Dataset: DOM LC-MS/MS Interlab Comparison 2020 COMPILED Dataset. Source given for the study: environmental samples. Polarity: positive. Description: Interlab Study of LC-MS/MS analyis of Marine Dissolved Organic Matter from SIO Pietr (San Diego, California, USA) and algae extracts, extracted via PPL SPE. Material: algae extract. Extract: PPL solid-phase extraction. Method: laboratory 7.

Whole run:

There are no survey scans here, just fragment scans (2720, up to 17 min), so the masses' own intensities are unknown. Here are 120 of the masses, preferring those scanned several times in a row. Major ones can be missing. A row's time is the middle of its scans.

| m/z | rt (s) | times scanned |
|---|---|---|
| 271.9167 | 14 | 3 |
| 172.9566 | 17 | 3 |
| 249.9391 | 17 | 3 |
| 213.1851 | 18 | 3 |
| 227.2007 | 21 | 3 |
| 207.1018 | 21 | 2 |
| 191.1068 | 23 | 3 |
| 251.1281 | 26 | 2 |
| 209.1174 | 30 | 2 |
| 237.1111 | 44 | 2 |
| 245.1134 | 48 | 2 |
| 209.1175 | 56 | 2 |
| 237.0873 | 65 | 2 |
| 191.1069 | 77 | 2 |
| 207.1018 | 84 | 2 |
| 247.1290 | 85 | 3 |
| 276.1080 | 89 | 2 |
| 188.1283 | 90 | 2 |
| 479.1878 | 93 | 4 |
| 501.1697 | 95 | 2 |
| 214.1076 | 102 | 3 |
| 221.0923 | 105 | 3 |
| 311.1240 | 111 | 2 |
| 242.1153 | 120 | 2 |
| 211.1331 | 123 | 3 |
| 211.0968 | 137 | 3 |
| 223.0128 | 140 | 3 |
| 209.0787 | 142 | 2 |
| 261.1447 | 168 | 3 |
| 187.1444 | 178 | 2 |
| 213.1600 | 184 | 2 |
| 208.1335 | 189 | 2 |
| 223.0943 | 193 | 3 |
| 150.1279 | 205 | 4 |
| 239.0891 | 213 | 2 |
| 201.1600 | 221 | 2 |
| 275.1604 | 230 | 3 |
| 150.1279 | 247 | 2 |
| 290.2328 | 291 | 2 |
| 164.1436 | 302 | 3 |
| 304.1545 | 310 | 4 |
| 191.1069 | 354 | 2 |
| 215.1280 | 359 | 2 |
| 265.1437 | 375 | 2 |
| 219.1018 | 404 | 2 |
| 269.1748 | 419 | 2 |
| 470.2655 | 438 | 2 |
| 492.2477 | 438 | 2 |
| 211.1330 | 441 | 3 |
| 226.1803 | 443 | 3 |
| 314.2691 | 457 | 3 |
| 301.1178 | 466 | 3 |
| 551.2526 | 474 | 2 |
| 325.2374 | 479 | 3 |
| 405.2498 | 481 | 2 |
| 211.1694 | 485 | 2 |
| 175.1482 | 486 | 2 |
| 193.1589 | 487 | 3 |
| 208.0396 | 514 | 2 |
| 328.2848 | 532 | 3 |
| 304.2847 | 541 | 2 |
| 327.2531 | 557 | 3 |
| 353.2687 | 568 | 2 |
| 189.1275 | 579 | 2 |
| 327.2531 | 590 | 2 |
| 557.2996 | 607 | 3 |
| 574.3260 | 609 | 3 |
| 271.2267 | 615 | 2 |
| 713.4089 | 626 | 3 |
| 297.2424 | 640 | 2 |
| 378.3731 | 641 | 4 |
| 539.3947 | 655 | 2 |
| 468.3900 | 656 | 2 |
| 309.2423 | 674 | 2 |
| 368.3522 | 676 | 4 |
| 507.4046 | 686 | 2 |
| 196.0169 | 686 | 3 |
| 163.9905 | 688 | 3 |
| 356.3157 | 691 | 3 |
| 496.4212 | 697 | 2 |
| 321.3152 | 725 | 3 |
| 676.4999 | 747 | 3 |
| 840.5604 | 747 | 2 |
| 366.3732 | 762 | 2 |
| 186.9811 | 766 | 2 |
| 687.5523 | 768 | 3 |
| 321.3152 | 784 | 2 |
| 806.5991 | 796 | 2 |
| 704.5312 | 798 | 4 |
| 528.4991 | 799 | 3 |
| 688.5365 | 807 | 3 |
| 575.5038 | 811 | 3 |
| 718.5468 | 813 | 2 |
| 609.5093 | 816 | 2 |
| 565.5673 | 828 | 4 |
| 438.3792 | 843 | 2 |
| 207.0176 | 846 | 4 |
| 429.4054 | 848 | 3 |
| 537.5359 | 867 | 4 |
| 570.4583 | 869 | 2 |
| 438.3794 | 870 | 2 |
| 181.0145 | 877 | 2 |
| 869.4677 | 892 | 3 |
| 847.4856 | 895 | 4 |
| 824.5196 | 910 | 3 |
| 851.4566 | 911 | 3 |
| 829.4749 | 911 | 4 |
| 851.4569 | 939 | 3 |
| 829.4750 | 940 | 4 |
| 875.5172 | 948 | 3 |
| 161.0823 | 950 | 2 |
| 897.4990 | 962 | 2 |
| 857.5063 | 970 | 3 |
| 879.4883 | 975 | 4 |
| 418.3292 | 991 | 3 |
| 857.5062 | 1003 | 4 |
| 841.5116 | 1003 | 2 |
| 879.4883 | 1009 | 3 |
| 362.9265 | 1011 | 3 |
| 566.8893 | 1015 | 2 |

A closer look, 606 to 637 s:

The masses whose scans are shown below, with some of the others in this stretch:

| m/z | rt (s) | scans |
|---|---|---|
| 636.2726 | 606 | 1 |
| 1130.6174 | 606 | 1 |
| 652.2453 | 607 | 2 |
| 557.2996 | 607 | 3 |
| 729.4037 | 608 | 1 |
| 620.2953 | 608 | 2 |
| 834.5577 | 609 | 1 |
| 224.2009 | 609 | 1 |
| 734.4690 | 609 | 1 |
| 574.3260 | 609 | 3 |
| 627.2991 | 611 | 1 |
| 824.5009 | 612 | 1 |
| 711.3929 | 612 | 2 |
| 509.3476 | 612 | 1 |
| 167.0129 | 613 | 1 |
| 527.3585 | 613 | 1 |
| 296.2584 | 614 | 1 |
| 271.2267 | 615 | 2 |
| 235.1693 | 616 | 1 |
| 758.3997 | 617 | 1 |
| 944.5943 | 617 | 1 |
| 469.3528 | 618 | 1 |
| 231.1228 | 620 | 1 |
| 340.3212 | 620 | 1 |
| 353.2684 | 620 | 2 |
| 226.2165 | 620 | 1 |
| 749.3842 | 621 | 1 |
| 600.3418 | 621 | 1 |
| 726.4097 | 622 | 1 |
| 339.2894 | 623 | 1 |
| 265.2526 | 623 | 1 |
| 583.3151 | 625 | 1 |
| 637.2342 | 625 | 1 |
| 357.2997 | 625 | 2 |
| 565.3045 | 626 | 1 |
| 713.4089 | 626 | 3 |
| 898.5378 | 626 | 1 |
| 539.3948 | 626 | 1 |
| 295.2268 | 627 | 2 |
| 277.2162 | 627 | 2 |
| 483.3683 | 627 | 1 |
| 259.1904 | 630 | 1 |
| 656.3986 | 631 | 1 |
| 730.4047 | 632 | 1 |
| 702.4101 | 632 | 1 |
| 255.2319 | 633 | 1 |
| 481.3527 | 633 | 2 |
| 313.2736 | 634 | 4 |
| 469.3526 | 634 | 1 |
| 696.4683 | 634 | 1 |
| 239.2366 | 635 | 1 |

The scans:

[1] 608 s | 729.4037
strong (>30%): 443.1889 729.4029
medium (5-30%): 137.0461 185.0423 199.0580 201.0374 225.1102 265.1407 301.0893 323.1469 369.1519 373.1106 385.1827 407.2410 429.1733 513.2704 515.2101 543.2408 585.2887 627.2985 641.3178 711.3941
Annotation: Losses from the precursor: H2O to 711.3941. Ion formula probably C35H62NaO14+. Another ion of the same compound would help confirm this. Confidence 0.84.

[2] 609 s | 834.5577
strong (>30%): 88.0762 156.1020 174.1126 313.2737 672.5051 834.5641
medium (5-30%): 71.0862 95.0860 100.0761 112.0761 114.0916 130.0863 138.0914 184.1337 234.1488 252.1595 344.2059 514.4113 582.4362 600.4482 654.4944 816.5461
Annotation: Losses from the precursor: C6H10O5 to 672.5051, C6H12O6 to 654.4944. Small ions: 174.1126 C8H16NO3+, 156.1020 C8H14NO2+, 130.0863 C6H12NO2+, 100.0761 C5H10NO+, 88.0762 C4H10NO+.

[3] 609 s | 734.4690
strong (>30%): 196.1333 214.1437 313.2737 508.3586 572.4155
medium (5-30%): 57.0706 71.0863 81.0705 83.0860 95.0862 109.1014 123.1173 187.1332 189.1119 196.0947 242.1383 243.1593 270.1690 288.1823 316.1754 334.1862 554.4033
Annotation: C37H68NO13+; most likely C37H67NO13 as [M+H]+. No structure assigned. Confidence 0.90.

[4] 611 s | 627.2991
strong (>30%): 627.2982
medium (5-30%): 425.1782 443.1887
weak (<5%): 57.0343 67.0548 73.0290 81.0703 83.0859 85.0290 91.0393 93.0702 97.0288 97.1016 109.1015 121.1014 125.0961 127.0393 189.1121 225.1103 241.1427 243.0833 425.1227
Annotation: Small ions: 125.0961 C8H13O+, 121.1014 C9H13+, 97.1016 C7H13+, 91.0393 C3H7O3+, 85.0290 C4H5O2+.

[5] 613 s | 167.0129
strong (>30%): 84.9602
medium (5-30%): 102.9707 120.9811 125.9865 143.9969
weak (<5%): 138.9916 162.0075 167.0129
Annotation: Likely inorganic or metal-containing ion. Confidence 0.80.

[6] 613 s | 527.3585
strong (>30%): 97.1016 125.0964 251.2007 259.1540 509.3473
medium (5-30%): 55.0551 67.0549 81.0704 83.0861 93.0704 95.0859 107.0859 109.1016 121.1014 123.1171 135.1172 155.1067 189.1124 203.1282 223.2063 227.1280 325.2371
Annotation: Ion formula probably C29H51O8+.

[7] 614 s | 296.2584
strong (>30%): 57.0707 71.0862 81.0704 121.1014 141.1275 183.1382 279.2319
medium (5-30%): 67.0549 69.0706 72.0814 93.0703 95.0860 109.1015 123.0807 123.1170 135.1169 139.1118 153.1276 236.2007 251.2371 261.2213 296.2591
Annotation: Losses from the precursor: NH3 to 279.2319, H2O + NH3 to 261.2213, CH3NO to 251.2371. C18H34NO2+; most likely C18H30O2 as [M+NH4]+. No structure assigned. Confidence 0.70.

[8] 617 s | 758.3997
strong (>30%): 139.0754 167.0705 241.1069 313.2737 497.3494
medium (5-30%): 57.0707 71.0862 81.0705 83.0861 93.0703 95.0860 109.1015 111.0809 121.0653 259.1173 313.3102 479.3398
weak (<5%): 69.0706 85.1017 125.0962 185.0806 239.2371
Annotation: Small ions: 95.0860 C7H11+, 93.0703 C7H9+, 83.0861 C6H11+, 81.0705 C6H9+, 71.0862 C5H11+.

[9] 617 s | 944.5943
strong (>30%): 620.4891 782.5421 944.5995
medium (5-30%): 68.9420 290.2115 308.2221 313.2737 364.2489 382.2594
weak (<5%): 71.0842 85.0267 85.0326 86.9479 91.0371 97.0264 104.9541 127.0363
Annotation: Losses from the precursor: C6H10O5 to 782.5421, C12H20O10 to 620.4891.

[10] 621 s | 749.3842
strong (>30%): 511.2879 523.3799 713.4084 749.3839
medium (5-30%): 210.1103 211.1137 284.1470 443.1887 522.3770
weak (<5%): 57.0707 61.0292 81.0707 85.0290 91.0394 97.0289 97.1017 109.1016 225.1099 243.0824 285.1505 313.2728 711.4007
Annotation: Losses from the precursor: HCl to 713.4084. Small ions: 85.0290 C4H5O2+.

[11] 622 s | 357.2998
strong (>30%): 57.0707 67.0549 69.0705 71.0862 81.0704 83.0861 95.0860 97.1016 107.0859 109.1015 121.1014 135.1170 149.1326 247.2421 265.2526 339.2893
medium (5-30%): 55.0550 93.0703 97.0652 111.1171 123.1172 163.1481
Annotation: The ion is C21H41O4+. Confidence 1.00. Class: Glycerolipids.

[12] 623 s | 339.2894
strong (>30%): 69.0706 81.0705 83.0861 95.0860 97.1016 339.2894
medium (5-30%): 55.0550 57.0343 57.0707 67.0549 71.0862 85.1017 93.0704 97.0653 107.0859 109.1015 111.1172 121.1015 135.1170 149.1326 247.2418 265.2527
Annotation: The ion is C21H39O3+. Confidence 1.00. Class: Glycerolipids.

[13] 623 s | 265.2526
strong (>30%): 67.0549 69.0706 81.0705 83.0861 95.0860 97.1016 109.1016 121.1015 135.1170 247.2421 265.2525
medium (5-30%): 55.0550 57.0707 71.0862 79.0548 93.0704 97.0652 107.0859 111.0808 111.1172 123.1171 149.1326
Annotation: The ion is C18H33O+. Confidence 1.00. Class: Fatty Acyls.

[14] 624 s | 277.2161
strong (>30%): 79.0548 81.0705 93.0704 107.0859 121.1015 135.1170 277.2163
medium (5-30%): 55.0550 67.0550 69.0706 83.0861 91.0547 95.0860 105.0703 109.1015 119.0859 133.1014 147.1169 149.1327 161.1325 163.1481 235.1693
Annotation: The ion is C18H29O2+. Confidence 1.00.

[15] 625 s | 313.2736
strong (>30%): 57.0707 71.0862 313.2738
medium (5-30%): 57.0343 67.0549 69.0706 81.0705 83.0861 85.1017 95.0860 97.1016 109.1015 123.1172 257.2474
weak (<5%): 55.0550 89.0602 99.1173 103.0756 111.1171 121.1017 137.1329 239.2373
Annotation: [M+H-H2O]+ of MG 16:0, C19H38O4. Confidence 0.92.

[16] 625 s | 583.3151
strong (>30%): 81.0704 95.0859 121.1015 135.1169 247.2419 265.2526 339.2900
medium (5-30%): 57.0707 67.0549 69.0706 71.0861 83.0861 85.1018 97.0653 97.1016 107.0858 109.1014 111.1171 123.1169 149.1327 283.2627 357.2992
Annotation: A weak lead: SQMG 18:1, C27H50O11S, [M+H]+. Confidence 0.56.

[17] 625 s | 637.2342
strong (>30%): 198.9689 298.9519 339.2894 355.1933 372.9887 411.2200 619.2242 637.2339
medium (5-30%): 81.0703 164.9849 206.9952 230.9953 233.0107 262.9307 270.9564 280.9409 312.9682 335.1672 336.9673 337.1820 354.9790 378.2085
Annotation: Losses from the precursor: H2O to 619.2242. Small ions: 81.0703 C6H9+.

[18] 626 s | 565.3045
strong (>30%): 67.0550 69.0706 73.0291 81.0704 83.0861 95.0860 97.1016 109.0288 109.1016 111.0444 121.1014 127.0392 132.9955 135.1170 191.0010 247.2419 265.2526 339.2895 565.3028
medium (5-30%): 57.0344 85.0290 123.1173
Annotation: Elutes with scan 16, and the two masses fit one molecule, C27H50O11S, as [M+H]+ there and [M+H-H2O]+ here. The ion is then C27H49O10S+.

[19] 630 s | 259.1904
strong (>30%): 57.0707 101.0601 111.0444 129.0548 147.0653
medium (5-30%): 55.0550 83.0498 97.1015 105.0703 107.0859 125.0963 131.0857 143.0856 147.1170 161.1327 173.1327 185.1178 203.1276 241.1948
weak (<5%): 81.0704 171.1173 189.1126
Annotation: C14H27O4+; most likely C14H26O4 as [M+H]+. No structure assigned. Confidence 0.96.

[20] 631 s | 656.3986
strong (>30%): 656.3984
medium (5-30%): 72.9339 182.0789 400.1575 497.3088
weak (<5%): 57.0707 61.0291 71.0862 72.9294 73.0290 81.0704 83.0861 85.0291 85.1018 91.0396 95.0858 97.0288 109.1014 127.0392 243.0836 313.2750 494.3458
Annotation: Small ions: 97.0288 C5H5O2+, 95.0858 C7H11+, 91.0396 C3H7O3+, 85.0291 C4H5O2+, 73.0290 C3H5O2+.

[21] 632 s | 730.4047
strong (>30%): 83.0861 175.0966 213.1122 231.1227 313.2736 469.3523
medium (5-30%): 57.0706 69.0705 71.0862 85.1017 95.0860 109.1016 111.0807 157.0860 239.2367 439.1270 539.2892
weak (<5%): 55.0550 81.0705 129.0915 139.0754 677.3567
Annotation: Ion formula probably C33H64NO14S+. Confidence 0.90. Class: Glycerolipids.

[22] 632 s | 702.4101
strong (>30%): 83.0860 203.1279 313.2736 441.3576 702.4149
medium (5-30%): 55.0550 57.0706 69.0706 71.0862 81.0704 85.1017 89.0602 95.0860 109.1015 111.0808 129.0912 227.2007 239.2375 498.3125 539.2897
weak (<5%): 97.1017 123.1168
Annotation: Ion formula probably C32H64NO13S+. Confidence 0.51.

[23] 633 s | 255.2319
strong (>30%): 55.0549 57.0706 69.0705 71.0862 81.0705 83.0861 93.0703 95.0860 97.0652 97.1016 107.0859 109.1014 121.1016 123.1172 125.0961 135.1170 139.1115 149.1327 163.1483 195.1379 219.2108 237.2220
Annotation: The ion is C16H31O2+. Confidence 1.00. Class: Fatty Acyls.

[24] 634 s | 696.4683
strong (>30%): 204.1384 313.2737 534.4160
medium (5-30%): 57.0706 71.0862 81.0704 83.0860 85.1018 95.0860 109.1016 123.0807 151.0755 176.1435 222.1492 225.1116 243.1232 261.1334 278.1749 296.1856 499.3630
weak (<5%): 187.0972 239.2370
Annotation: Losses from the precursor: C6H10O5 to 534.4160. Ion formula probably C38H66NO10+. Confidence 0.53.

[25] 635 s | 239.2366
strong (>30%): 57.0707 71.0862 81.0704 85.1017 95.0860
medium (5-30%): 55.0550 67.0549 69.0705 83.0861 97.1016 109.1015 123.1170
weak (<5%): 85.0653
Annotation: The ion is C16H31O+. Confidence 1.00. Class: Fatty Acyls.

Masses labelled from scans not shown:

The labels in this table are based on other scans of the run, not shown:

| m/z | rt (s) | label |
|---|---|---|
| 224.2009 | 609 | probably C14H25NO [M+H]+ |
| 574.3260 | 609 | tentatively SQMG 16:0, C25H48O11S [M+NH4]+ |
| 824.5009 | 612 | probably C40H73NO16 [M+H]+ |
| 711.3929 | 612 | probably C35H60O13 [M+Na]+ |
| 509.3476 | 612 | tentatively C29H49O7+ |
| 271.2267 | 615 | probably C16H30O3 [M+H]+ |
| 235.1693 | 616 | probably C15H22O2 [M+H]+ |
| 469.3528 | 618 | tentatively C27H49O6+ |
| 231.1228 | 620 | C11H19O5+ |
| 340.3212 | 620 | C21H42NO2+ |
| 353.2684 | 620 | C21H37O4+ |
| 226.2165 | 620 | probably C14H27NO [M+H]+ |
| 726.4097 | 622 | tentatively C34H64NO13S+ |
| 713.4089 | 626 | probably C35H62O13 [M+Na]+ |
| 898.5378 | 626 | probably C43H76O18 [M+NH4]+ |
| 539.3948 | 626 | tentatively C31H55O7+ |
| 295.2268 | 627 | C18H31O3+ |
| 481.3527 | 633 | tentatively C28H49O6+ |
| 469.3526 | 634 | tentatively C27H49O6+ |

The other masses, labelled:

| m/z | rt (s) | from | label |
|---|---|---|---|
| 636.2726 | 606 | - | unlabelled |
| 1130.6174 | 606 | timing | probably [2M+NH4]+ of the molecule that gives 574.3260 (tentatively SQMG 16:0) |
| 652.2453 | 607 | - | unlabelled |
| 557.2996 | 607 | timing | probably [M+H]+ of the molecule that gives 574.3260 (tentatively SQMG 16:0) |
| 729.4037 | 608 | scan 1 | tentatively C35H62NaO14+ |
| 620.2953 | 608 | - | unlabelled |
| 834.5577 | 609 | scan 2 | unlabelled |
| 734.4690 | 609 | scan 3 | probably C37H67NO13 [M+H]+ |
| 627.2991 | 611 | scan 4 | unlabelled |
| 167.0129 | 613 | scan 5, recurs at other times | probably an inorganic or metal-containing ion (perhaps background, or a peak's tail) |
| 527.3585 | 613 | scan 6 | tentatively C29H51O8+ |
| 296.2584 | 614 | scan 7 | probably C18H30O2 [M+NH4]+ |
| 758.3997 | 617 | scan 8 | unlabelled |
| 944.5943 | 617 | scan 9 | unlabelled |
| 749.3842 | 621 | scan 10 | unlabelled |
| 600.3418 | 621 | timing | probably [M+NH4]+ of the molecule that gives 583.3151 (tentatively SQMG 18:1) |
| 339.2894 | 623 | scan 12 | C21H39O3+ |
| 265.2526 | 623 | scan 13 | C18H33O+ |
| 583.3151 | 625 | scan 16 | tentatively SQMG 18:1, C27H50O11S [M+H]+ |
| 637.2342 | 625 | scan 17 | unlabelled |
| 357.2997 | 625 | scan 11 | C21H41O4+ |
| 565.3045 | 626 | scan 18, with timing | probably [M+H-H2O]+ of the molecule that gives 583.3151 (tentatively SQMG 18:1) |
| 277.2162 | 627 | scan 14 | C18H29O2+ |
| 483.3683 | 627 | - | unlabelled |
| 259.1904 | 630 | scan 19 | probably C14H26O4 [M+H]+ |
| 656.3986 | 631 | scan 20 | unlabelled |
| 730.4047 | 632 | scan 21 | tentatively C33H64NO14S+ |
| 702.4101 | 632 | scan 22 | tentatively C32H64NO13S+ |
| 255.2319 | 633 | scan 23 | C16H31O2+ |
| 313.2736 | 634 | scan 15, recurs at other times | MG 16:0, C19H38O4 [M+H-H2O]+ (perhaps background, or a peak's tail) |
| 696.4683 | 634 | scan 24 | tentatively C38H66NO10+ |
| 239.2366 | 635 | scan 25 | C16H31O+ |

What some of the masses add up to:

- At 609 s, 3 masses probably come from one molecule, tentatively SQMG 16:0 (C25H48O11S): 574.3260 [M+NH4]+, 557.2996 [M+H]+ and 1130.6174 [2M+NH4]+.
- At 625 s, 3 masses probably come from one molecule, tentatively SQMG 18:1 (C27H50O11S): 583.3151 [M+H]+, 600.3418 [M+NH4]+ and 565.3045 [M+H-H2O]+.